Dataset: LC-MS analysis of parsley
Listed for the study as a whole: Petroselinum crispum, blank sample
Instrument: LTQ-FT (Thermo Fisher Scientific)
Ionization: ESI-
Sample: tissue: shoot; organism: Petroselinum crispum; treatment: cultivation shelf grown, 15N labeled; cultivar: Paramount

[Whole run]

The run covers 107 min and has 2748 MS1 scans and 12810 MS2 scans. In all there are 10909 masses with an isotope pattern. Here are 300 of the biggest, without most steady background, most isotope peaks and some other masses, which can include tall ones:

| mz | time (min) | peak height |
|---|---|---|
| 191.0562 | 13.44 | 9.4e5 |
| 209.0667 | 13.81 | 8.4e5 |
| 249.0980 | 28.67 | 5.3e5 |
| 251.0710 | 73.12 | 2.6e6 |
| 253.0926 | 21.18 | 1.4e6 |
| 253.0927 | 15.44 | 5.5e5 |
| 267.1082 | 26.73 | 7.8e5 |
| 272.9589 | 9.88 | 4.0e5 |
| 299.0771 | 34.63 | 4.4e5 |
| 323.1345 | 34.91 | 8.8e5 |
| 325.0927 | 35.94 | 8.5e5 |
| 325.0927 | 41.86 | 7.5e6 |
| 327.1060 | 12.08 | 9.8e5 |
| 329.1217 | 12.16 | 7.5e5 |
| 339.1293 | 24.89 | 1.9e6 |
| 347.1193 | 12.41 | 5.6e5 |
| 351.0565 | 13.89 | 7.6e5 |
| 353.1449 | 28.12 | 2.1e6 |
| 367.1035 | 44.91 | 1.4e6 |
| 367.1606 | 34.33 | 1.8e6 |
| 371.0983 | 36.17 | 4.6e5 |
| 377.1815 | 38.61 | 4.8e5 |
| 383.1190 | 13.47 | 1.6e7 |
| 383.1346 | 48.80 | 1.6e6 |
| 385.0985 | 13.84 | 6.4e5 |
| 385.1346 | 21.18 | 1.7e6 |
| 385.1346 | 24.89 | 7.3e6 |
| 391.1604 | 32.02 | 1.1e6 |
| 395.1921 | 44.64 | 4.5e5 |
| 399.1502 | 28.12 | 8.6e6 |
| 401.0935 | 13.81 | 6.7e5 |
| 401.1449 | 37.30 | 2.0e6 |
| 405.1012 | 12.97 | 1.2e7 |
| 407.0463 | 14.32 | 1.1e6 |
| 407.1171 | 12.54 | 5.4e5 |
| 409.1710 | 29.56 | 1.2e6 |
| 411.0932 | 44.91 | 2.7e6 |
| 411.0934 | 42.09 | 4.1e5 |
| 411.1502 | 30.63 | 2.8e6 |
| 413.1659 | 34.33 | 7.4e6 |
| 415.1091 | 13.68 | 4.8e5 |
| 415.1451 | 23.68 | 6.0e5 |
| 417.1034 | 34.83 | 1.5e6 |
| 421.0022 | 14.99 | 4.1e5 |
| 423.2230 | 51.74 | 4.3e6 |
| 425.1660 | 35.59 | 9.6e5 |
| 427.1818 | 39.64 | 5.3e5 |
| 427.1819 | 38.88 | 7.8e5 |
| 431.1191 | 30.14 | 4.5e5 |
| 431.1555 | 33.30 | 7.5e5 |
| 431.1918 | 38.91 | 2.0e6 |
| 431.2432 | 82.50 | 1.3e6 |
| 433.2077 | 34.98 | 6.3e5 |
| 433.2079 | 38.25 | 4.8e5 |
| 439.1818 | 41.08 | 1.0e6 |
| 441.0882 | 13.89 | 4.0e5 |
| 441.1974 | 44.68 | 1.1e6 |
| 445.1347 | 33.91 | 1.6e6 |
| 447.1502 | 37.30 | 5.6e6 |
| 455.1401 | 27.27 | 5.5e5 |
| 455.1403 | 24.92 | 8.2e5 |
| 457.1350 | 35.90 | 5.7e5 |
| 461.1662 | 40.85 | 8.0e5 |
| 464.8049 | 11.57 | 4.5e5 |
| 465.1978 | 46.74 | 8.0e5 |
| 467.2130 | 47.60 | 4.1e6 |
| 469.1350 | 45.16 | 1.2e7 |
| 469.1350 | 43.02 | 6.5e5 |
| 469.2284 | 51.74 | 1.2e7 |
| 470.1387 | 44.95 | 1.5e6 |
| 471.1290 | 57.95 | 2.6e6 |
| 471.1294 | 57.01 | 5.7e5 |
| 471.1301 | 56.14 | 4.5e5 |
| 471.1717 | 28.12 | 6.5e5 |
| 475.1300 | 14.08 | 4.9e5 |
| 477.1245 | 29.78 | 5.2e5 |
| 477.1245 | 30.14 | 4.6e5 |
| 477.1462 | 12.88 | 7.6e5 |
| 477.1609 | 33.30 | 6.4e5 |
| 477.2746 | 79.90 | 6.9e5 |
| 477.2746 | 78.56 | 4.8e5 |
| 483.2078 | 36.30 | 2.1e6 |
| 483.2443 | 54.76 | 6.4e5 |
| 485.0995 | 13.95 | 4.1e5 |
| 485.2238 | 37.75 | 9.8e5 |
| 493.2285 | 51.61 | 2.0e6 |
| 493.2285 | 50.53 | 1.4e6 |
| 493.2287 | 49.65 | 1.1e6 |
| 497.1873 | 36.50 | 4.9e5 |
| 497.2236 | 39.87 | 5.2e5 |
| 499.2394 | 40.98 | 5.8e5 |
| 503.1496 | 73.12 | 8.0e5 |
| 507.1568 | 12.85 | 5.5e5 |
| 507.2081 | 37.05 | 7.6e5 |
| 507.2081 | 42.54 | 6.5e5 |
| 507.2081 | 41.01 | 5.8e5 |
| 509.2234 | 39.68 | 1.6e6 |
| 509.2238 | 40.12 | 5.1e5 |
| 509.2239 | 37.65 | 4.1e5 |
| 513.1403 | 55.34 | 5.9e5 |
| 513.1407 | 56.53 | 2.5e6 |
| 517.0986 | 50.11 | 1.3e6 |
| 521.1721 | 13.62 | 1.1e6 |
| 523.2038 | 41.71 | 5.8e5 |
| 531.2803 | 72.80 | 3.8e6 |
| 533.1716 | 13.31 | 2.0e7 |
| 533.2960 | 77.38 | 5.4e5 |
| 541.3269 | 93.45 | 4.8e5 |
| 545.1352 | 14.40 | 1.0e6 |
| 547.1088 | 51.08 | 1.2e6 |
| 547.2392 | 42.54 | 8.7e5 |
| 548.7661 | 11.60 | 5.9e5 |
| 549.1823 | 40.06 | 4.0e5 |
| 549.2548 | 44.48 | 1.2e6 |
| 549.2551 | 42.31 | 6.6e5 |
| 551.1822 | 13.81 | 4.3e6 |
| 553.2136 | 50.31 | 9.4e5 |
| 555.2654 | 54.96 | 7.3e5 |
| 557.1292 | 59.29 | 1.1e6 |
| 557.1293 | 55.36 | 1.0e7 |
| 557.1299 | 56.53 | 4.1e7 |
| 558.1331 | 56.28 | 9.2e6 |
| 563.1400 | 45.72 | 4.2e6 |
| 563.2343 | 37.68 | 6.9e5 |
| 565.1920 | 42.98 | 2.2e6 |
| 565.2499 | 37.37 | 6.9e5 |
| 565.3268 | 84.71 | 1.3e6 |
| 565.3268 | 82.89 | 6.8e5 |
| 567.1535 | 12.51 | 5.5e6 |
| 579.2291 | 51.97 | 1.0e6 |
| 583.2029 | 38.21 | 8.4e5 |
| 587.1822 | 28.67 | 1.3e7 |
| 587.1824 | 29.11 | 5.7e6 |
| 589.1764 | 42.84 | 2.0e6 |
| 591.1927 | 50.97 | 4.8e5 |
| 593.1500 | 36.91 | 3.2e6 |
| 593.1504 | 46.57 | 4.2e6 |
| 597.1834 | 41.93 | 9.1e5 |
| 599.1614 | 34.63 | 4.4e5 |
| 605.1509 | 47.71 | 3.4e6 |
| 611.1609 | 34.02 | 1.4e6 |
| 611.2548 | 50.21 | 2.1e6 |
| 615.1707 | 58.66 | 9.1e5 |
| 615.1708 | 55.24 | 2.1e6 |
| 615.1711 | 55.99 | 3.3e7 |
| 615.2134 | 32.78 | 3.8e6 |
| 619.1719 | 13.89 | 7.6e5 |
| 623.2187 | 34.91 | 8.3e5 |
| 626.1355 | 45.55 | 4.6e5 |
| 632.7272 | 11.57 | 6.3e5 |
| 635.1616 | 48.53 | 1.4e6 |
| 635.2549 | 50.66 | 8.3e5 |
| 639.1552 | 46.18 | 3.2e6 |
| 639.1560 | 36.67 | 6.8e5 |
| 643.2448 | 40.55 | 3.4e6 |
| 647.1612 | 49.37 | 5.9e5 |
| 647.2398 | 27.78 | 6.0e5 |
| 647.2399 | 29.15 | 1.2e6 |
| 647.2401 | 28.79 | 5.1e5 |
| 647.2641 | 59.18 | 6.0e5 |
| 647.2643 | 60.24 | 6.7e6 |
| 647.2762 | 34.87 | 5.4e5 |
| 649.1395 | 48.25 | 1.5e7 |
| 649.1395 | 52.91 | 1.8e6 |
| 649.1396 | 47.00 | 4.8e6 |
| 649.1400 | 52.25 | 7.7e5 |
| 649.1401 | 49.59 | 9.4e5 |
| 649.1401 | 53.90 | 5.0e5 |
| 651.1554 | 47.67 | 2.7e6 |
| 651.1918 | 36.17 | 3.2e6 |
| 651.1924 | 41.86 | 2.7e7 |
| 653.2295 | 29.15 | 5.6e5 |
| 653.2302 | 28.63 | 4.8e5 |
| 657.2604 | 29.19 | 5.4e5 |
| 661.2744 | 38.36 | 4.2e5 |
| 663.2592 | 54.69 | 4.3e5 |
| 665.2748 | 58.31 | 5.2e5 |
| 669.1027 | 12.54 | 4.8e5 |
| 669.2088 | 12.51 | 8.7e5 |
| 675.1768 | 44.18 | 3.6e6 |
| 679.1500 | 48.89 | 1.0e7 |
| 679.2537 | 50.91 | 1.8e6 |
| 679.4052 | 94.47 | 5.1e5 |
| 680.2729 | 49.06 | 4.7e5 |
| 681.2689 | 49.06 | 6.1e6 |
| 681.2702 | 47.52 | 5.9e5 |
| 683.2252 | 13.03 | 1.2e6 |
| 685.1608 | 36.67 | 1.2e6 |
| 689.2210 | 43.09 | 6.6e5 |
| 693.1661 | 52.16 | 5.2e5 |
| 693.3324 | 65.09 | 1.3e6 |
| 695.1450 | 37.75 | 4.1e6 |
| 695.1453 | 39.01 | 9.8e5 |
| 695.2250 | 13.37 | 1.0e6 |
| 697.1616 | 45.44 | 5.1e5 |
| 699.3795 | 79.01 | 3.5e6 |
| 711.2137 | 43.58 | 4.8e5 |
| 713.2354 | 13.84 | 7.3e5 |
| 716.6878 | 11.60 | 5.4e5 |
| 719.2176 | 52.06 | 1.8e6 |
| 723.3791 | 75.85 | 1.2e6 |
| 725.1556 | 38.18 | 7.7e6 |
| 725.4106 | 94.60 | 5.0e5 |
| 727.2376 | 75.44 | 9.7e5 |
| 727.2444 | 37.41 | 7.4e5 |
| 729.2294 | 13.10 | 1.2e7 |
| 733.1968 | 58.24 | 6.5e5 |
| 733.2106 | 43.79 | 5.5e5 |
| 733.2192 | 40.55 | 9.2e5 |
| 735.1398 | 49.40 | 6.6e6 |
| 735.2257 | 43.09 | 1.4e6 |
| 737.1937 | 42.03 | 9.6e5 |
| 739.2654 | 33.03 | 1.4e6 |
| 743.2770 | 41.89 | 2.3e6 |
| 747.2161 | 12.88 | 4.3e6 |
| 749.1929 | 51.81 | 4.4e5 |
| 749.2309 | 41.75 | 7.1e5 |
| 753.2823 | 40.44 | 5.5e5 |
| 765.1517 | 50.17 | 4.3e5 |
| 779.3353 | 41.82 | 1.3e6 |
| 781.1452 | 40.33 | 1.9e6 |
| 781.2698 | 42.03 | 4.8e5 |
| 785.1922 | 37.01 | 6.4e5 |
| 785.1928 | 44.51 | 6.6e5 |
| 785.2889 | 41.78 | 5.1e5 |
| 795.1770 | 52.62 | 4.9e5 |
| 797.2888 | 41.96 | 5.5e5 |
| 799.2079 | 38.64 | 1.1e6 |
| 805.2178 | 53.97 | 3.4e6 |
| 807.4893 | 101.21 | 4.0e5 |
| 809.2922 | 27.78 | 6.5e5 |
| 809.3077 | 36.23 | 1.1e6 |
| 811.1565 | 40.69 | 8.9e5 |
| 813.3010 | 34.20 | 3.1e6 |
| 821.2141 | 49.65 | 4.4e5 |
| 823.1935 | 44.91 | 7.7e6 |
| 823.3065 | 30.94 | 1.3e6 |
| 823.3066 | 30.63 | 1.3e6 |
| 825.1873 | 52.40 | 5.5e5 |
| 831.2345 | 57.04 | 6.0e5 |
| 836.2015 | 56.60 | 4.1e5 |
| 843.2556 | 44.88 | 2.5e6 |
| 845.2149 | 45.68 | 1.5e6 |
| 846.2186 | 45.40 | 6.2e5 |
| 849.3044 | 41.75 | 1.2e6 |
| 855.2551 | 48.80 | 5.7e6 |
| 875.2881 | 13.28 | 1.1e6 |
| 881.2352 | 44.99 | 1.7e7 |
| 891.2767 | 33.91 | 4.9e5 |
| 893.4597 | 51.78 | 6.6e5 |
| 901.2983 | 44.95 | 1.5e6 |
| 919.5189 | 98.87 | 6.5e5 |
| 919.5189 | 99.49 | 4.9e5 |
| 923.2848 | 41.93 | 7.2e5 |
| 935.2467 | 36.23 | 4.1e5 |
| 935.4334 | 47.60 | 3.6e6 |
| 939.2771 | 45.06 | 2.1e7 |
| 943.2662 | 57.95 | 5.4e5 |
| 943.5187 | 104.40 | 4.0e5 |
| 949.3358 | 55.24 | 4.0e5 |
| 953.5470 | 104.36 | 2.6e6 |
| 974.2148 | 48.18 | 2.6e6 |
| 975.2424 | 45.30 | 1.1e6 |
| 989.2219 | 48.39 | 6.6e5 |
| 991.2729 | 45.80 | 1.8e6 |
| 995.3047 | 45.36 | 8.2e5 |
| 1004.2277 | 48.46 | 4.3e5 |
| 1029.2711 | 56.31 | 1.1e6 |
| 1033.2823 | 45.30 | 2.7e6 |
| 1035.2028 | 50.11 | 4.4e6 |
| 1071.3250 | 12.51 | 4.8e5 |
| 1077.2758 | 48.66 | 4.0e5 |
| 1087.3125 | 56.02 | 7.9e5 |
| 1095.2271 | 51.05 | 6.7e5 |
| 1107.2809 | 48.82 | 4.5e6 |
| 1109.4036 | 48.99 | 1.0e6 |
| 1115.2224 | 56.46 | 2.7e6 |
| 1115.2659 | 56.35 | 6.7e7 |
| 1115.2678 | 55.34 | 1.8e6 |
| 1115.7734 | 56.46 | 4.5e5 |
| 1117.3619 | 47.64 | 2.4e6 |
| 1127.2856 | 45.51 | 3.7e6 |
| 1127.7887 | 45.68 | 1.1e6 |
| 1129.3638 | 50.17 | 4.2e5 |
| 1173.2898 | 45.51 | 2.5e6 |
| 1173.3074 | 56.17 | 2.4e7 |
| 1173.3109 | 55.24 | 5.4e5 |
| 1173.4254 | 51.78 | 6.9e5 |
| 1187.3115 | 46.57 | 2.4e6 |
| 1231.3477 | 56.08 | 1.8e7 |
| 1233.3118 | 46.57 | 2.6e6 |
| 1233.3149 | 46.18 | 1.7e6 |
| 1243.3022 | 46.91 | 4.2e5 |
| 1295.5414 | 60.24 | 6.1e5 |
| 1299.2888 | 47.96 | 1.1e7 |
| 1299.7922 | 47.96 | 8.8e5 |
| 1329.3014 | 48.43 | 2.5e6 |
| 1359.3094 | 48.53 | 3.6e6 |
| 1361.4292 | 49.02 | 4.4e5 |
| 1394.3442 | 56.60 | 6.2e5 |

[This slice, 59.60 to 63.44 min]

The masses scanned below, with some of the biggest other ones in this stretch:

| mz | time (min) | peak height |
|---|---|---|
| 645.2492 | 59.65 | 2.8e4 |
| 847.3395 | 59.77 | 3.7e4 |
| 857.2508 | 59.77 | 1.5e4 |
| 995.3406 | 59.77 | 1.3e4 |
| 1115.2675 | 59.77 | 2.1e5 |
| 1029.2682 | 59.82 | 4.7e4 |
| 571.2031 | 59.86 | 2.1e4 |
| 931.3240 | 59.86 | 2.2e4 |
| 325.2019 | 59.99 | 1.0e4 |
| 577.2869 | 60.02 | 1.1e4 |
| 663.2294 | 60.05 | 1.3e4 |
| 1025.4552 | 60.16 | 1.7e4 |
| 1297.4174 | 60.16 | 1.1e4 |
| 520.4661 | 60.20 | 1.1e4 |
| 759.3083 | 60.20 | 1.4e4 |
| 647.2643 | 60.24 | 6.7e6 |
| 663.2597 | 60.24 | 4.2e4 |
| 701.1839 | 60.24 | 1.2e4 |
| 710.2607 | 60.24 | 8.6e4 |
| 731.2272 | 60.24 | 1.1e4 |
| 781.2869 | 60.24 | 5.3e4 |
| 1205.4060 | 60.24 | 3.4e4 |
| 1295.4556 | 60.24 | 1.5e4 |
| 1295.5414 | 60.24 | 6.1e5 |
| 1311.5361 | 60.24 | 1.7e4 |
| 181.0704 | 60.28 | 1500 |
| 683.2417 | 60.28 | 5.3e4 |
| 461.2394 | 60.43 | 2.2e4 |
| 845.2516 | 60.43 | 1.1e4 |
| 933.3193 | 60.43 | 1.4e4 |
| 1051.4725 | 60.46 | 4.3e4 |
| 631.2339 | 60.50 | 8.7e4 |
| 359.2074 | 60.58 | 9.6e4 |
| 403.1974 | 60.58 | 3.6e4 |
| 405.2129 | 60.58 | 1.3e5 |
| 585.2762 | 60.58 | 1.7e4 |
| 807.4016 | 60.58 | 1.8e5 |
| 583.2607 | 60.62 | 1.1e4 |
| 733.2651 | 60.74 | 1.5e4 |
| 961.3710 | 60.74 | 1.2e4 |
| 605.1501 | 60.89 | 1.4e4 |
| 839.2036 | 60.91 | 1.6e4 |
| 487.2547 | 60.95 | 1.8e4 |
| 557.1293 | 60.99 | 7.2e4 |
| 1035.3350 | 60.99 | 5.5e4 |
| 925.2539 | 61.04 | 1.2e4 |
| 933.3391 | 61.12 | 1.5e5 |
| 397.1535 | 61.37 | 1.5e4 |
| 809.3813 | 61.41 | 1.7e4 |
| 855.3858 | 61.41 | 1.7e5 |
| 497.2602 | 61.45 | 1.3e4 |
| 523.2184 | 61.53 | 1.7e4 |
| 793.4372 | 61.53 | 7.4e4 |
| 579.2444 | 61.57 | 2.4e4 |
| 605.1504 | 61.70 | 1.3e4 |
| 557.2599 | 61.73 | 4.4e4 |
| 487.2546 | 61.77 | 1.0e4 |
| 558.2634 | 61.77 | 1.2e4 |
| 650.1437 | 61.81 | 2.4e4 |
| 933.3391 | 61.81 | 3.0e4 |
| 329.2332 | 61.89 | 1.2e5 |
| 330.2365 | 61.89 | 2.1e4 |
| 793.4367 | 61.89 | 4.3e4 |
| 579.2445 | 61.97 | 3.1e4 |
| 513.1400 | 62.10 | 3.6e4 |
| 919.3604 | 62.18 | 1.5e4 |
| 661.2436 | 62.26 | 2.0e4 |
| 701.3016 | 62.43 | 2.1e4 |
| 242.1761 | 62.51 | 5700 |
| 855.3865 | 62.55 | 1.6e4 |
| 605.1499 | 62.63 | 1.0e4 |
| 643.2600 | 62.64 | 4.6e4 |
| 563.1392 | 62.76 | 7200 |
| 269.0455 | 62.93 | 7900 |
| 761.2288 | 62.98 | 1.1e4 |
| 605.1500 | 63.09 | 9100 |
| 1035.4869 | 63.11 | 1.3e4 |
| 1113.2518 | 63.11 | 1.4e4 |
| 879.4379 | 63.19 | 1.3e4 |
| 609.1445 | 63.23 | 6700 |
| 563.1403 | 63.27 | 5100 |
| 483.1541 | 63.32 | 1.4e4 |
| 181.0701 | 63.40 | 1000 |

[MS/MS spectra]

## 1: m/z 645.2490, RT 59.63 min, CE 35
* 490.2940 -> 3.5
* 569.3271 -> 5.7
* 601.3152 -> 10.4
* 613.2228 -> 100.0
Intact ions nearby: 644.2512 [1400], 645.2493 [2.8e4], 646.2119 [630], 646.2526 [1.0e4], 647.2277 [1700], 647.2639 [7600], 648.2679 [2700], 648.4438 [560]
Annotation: Mass differences fit CH4O to 613.2228. Tentative formulas, best first: C40H37O8- 0.49. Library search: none.

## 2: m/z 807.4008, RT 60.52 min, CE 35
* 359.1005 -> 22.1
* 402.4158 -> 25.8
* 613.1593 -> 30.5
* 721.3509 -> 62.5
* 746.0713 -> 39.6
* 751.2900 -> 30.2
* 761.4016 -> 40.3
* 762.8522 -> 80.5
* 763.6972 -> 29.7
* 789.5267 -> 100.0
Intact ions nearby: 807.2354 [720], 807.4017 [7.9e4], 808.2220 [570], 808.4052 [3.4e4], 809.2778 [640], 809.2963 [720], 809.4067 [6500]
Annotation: Ion formula probably C38H63O18-. Some main peaks are unassigned, so the spectrum may be mixed.

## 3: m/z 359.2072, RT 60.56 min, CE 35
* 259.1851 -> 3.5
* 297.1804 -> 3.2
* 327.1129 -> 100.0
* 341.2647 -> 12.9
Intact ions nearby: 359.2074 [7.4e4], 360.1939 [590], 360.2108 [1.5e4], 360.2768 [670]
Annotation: Ion formula probably C18H31O7-. Some main peaks are unassigned, so the spectrum may be mixed.

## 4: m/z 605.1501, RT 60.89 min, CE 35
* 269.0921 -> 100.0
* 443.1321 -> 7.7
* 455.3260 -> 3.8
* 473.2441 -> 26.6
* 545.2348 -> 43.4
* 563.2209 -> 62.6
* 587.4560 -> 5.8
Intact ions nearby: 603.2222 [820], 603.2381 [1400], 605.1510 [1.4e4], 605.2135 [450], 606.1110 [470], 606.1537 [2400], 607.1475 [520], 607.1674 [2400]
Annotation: Ion formula probably C28H29O15-. This scan alone may not settle the call. Some main peaks are unassigned, so the spectrum may be mixed.

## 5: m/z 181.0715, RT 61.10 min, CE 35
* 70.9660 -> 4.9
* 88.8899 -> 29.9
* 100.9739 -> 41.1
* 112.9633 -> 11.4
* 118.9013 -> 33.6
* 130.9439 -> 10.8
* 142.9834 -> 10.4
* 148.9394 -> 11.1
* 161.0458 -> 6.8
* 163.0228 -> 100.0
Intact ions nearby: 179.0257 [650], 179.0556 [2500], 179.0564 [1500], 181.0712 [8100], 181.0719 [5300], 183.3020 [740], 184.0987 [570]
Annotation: Ion formula probably C6H13O6-. Some main peaks are unassigned, so the spectrum may be mixed.

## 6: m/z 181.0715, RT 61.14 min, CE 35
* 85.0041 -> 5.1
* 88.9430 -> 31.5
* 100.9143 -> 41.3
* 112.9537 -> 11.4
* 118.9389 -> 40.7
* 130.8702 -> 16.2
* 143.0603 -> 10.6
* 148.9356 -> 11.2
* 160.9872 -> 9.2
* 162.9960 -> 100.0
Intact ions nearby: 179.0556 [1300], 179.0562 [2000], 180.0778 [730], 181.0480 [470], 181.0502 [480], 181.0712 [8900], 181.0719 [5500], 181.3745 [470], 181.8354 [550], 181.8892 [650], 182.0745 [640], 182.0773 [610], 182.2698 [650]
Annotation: Ion formula probably C6H13O6-. This scan alone may not settle the call. Some main peaks are unassigned, so the spectrum may be mixed.

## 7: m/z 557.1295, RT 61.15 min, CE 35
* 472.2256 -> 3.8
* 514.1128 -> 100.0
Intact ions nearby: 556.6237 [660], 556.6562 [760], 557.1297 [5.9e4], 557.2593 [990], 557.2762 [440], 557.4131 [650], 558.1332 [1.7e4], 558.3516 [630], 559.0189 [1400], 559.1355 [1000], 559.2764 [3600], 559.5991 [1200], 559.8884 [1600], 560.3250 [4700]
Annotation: Tentative formulas, best first: C27H25O13- 0.79. The first would be C27H26O13 as [M-H]-. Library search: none.

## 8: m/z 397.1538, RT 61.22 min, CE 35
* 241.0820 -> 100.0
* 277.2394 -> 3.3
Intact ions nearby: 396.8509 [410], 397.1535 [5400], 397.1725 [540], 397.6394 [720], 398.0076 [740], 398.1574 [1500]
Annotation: Tentative formulas, best first: C19H26ClN2O5- 0.09. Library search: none.

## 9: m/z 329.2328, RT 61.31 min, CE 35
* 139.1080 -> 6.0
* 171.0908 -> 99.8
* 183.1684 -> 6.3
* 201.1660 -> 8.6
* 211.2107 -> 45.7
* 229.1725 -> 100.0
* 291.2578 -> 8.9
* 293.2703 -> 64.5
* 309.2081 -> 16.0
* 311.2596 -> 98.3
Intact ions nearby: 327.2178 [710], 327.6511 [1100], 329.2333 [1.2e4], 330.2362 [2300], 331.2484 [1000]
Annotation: Ion formula probably C18H33O5-. Some main peaks are unassigned, so the spectrum may be mixed.

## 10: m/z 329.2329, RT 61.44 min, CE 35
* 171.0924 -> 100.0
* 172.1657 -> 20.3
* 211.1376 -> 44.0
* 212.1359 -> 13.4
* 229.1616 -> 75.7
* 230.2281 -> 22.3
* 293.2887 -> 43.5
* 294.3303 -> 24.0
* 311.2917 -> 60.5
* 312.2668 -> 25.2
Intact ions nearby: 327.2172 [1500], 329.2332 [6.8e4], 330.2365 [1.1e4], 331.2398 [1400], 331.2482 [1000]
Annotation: Ion formula probably C18H33O5-. Some main peaks are unassigned, so the spectrum may be mixed.

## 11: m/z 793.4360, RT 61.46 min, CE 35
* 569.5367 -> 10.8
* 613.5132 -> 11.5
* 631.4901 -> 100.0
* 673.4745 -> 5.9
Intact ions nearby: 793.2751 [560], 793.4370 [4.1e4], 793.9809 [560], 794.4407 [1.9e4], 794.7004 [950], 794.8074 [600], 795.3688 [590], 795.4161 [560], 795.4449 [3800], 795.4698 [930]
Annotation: Ion formula probably C42H65O14-. This scan alone may not settle the call. Some main peaks are unassigned, so the spectrum may be mixed.

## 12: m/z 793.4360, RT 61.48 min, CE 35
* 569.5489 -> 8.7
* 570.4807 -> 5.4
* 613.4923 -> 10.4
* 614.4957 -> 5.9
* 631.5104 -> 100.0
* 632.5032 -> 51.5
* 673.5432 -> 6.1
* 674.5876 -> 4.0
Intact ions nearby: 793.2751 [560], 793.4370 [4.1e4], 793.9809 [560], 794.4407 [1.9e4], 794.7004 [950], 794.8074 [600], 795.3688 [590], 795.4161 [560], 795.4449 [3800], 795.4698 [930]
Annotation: Ion formula probably C42H65O14-. This scan alone may not settle the call. Some main peaks are unassigned, so the spectrum may be mixed.

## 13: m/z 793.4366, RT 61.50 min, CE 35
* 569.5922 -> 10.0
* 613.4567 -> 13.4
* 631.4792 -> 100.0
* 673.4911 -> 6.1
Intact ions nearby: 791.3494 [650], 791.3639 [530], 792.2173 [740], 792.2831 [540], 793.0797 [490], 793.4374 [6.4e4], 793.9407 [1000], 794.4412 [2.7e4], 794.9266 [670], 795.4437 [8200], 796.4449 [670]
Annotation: Ion formula probably C42H65O14-. This scan alone may not settle the call. Some main peaks are unassigned, so the spectrum may be mixed.

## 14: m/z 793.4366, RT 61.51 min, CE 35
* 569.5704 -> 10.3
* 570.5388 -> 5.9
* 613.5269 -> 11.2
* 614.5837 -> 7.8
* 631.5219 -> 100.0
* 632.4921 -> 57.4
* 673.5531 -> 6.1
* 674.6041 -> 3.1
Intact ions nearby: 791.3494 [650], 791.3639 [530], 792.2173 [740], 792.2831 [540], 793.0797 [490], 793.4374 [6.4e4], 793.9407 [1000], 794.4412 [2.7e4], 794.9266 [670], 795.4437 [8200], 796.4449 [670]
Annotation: Ion formula probably C42H65O14-. This scan alone may not settle the call. Some main peaks are unassigned, so the spectrum may be mixed.

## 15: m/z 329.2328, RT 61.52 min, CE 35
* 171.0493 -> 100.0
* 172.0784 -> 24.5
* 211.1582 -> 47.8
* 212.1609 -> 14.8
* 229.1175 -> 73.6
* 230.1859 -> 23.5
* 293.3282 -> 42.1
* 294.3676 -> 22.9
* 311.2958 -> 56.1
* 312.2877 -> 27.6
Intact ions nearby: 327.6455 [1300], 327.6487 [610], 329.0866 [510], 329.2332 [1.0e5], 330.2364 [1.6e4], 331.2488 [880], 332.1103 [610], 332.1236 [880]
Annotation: Ion formula probably C18H33O5-. Some main peaks are unassigned, so the spectrum may be mixed.

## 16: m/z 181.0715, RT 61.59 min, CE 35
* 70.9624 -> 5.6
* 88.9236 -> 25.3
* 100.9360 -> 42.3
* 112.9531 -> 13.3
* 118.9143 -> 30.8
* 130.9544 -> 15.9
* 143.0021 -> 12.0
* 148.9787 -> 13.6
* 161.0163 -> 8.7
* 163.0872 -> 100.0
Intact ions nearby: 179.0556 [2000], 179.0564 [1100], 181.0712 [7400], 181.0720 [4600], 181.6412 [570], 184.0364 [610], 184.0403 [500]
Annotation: Ion formula probably C6H13O6-. This scan alone may not settle the call. Some main peaks are unassigned, so the spectrum may be mixed.

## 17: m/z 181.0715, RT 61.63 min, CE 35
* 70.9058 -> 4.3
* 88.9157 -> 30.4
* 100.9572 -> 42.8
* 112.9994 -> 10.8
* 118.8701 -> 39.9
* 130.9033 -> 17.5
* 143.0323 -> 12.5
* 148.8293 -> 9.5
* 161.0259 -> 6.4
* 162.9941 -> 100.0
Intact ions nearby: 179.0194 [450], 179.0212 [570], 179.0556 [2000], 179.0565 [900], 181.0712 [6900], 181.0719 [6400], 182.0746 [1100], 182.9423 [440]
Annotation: Ion formula probably C6H13O6-. This scan alone may not settle the call. Some main peaks are unassigned, so the spectrum may be mixed.

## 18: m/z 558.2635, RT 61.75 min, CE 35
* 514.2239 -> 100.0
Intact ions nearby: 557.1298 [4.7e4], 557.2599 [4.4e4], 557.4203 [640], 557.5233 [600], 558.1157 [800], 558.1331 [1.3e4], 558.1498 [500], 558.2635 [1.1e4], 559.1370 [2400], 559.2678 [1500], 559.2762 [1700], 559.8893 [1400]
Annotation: No formula scored well. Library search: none. The spectrum may be mixed.

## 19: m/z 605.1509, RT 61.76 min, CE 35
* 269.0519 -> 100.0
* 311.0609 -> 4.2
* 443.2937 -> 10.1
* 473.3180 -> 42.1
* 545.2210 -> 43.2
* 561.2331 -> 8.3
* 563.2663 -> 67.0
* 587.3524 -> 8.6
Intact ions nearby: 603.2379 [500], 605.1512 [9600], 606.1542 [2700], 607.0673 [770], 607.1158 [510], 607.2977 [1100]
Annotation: Ion formula probably C28H29O15-. Some main peaks are unassigned, so the spectrum may be mixed.

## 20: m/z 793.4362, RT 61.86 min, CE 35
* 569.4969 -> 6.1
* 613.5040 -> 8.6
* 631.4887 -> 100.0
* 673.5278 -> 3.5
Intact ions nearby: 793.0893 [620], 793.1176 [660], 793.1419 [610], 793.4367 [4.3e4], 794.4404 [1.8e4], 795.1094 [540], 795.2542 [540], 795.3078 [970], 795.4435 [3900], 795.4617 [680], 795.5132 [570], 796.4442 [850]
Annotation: The ion is C42H65O14-. This scan alone may not settle the call. Some main peaks are unassigned, so the spectrum may be mixed.

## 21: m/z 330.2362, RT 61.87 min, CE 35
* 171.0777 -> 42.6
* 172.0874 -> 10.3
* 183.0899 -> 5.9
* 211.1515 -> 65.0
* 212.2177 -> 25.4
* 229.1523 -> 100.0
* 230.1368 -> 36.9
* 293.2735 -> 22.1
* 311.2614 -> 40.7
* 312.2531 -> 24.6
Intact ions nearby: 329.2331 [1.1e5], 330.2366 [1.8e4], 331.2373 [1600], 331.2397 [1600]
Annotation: Ion formula probably C18H33O5-. The selected precursor is its M+1 isotope peak.

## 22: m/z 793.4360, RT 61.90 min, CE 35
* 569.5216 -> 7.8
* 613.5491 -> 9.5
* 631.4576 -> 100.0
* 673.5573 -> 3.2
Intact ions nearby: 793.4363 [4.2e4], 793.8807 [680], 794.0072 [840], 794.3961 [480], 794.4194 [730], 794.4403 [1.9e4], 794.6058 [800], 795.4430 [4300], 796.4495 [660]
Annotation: [M-H]- of C42H66O14; a weak lead is Wedelin, CC1(C)CCC2(C(=O)OC3OC(CO)C(O)C(O)C3O)CCC3(C)C(=CCC4C5(C)CCC(OC6OC(C(=O)O)C(O)C(O)C6O)C(C)(C)C5CCC43C)C2C1 or something close to it. Likely class: Prenol lipids. This scan alone may not settle the call.
Ranked candidates for C42H66O14 [M-H]-: Wedelin, CC1(C)CCC2(C(=O)OC3OC(CO)C(O)C(O)C3O)CCC3(C)C(=CCC4C5(C)CCC(OC6OC(C(=O)O)C(O)C(O)C6O)C(C)(C)C5CCC43C)C2C1 (14%) | none of these (86%)
Peaks: m/z 631.4576 C38H63O7- loss of C4H2O7

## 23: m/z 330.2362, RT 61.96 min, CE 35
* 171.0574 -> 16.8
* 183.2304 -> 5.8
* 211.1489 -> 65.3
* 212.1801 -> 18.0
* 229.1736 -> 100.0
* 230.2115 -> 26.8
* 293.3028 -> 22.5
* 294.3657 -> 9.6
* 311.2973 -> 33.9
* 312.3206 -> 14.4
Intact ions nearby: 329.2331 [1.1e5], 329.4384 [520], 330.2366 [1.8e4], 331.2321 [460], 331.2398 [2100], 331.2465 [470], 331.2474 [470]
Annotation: Ion formula probably C18H33O5-. The selected precursor is its M+1 isotope peak.

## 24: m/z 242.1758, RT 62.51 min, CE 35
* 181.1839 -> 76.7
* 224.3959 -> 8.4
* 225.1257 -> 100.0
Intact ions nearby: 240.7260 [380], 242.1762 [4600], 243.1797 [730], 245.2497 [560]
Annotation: Ion formula probably C13H24NO3-. This scan alone may not settle the call. Some main peaks are unassigned, so the spectrum may be mixed.

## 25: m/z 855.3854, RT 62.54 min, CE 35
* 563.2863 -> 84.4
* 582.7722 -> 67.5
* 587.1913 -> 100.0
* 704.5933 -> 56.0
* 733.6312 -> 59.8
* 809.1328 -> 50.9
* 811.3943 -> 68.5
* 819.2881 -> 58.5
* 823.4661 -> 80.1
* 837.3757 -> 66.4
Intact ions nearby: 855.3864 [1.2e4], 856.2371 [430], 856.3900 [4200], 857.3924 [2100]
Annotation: Mass differences fit H2O to 837.3757, CO2 to 811.3943. No formula scored well. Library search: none.

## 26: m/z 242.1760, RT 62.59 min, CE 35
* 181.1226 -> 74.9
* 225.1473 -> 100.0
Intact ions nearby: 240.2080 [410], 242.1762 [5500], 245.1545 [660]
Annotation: Ion formula probably C13H24NO3-.

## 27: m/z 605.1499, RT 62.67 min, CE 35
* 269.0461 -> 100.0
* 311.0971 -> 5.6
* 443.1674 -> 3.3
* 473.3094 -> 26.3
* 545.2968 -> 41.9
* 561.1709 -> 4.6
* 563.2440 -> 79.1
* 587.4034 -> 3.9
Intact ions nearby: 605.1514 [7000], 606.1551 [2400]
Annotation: Ion formula probably C28H29O15-. This scan alone may not settle the call. Some main peaks are unassigned, so the spectrum may be mixed.

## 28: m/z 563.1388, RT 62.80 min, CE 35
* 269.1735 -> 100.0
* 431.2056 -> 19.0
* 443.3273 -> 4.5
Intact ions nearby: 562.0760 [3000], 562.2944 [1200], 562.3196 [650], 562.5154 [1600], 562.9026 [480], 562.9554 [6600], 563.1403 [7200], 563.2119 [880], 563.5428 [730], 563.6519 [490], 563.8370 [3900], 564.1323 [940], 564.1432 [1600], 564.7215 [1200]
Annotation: The ion is C26H27O14-. This scan alone may not settle the call. The spectrum may be mixed.

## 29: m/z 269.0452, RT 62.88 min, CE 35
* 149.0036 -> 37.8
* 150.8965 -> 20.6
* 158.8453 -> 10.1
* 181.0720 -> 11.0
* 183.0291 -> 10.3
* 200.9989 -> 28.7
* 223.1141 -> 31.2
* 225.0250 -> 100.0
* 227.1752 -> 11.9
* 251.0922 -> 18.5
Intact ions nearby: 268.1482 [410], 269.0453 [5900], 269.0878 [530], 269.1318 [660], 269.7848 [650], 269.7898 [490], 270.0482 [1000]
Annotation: Ion formula probably C15H9O5-. Some main peaks are unassigned, so the spectrum may be mixed.

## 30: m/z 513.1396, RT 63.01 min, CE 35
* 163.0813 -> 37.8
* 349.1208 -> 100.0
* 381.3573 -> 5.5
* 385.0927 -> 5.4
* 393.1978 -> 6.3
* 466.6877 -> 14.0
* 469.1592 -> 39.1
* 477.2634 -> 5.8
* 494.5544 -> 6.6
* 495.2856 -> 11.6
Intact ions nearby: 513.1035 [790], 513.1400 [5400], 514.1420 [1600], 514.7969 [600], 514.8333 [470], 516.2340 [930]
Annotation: Tentative formulas, best first: C18H31N2O11P2- 0.09. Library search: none.

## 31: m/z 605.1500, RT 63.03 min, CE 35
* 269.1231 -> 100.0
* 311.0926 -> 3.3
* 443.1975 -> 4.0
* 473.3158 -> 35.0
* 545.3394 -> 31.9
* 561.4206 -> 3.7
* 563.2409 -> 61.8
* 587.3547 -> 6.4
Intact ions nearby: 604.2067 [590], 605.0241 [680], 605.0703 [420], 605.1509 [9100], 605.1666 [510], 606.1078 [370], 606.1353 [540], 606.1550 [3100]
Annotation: Ion formula probably C28H29O15-. This scan alone may not settle the call. Some main peaks are unassigned, so the spectrum may be mixed.

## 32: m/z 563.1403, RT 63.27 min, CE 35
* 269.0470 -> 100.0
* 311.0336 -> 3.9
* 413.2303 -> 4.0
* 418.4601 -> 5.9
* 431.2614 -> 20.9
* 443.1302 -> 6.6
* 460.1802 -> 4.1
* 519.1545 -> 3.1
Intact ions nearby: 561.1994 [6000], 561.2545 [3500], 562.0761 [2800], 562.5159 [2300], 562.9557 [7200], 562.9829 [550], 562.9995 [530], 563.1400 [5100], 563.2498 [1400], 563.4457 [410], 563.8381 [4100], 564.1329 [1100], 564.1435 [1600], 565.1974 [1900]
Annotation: The ion is C26H27O14-. This scan alone may not settle the call. The spectrum may be mixed.

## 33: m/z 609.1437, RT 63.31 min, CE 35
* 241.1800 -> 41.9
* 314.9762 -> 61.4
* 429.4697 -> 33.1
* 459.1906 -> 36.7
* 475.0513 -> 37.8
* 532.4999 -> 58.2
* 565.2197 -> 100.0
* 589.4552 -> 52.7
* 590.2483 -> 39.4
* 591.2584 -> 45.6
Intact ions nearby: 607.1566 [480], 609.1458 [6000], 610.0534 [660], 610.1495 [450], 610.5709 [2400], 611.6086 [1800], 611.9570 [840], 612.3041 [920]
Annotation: Ion formula probably C27H29O16-. Another ion of the same compound would help confirm this. Some main peaks are unassigned, so the spectrum may be mixed.

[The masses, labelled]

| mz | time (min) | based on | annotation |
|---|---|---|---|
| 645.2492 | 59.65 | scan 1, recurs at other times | unknown (perhaps background, or a peak's tail) |
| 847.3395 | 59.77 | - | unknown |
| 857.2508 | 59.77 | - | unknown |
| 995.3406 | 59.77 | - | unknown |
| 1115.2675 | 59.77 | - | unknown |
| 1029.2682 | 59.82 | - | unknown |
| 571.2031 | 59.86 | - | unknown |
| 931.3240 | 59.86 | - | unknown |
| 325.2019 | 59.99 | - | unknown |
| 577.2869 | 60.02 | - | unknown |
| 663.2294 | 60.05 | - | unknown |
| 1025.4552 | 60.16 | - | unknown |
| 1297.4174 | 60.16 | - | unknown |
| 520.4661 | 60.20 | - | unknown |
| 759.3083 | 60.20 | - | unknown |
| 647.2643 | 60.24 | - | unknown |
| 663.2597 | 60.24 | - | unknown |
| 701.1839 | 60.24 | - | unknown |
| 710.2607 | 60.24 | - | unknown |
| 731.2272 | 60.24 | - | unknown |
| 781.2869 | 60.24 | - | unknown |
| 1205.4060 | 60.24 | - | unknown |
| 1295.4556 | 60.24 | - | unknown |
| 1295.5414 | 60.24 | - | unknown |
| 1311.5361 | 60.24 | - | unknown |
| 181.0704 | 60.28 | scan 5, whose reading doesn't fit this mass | unknown |
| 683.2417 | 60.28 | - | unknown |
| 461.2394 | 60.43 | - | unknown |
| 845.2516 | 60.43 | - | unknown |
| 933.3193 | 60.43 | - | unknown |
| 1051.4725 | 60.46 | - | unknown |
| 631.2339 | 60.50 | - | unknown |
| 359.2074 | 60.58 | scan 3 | tentatively C18H31O7- (the spectrum may be mixed) |
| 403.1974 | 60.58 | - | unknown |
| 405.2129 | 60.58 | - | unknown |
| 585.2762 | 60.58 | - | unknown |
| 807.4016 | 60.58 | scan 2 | tentatively C38H63O18- (the spectrum may be mixed) |
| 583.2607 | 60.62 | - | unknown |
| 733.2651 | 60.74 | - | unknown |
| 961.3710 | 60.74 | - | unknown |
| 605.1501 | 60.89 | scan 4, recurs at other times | tentatively C28H29O15- (the spectrum may be mixed) (perhaps background, or a peak's tail) |
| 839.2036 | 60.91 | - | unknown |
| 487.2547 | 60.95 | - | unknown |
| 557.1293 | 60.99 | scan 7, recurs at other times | unknown (perhaps background, or a peak's tail) |
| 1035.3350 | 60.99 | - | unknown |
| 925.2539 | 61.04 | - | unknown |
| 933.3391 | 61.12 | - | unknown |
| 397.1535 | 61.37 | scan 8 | unknown |
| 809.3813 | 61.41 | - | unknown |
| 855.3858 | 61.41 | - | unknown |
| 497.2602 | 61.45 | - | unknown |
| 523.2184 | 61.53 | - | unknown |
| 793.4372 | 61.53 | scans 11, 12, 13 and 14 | tentatively C42H65O14- (the spectrum may be mixed) |
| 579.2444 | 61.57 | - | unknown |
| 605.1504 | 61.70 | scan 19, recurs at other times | tentatively C28H29O15- (the spectrum may be mixed) (perhaps background, or a peak's tail) |
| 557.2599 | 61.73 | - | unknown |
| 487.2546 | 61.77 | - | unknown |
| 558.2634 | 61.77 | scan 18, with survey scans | probably an isotope peak of 557.2599 |
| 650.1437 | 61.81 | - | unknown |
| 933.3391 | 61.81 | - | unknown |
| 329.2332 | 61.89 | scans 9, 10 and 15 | tentatively C18H33O5- (the spectrum may be mixed) |
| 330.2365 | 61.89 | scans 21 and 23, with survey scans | probably an isotope peak of 329.2332 |
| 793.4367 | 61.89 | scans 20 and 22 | tentatively Wedelin or an isomer, C42H66O14 [M-H]- |
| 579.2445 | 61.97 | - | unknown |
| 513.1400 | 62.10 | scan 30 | unknown |
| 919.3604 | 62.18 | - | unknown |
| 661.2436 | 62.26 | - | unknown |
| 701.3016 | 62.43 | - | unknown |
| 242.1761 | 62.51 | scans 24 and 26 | tentatively C13H24NO3- (the spectrum may be mixed) |
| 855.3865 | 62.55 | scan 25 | unknown |
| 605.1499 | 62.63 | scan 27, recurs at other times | tentatively C28H29O15- (the spectrum may be mixed) (perhaps background, or a peak's tail) |
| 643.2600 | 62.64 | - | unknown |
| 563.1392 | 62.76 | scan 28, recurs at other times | probably C26H27O14- (the spectrum may be mixed) (perhaps background, or a peak's tail) |
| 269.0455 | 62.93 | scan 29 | tentatively C15H9O5- (the spectrum may be mixed) |
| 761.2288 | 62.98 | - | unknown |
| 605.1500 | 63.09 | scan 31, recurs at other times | tentatively C28H29O15- (the spectrum may be mixed) (perhaps background, or a peak's tail) |
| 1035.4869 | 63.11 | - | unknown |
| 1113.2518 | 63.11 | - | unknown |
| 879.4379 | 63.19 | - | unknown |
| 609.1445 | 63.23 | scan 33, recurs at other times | tentatively C27H29O16- (the spectrum may be mixed) (perhaps background, or a peak's tail) |
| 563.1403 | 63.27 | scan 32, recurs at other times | probably C26H27O14- (the spectrum may be mixed) (perhaps background, or a peak's tail) |
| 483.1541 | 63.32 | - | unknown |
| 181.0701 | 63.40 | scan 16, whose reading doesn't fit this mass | unknown |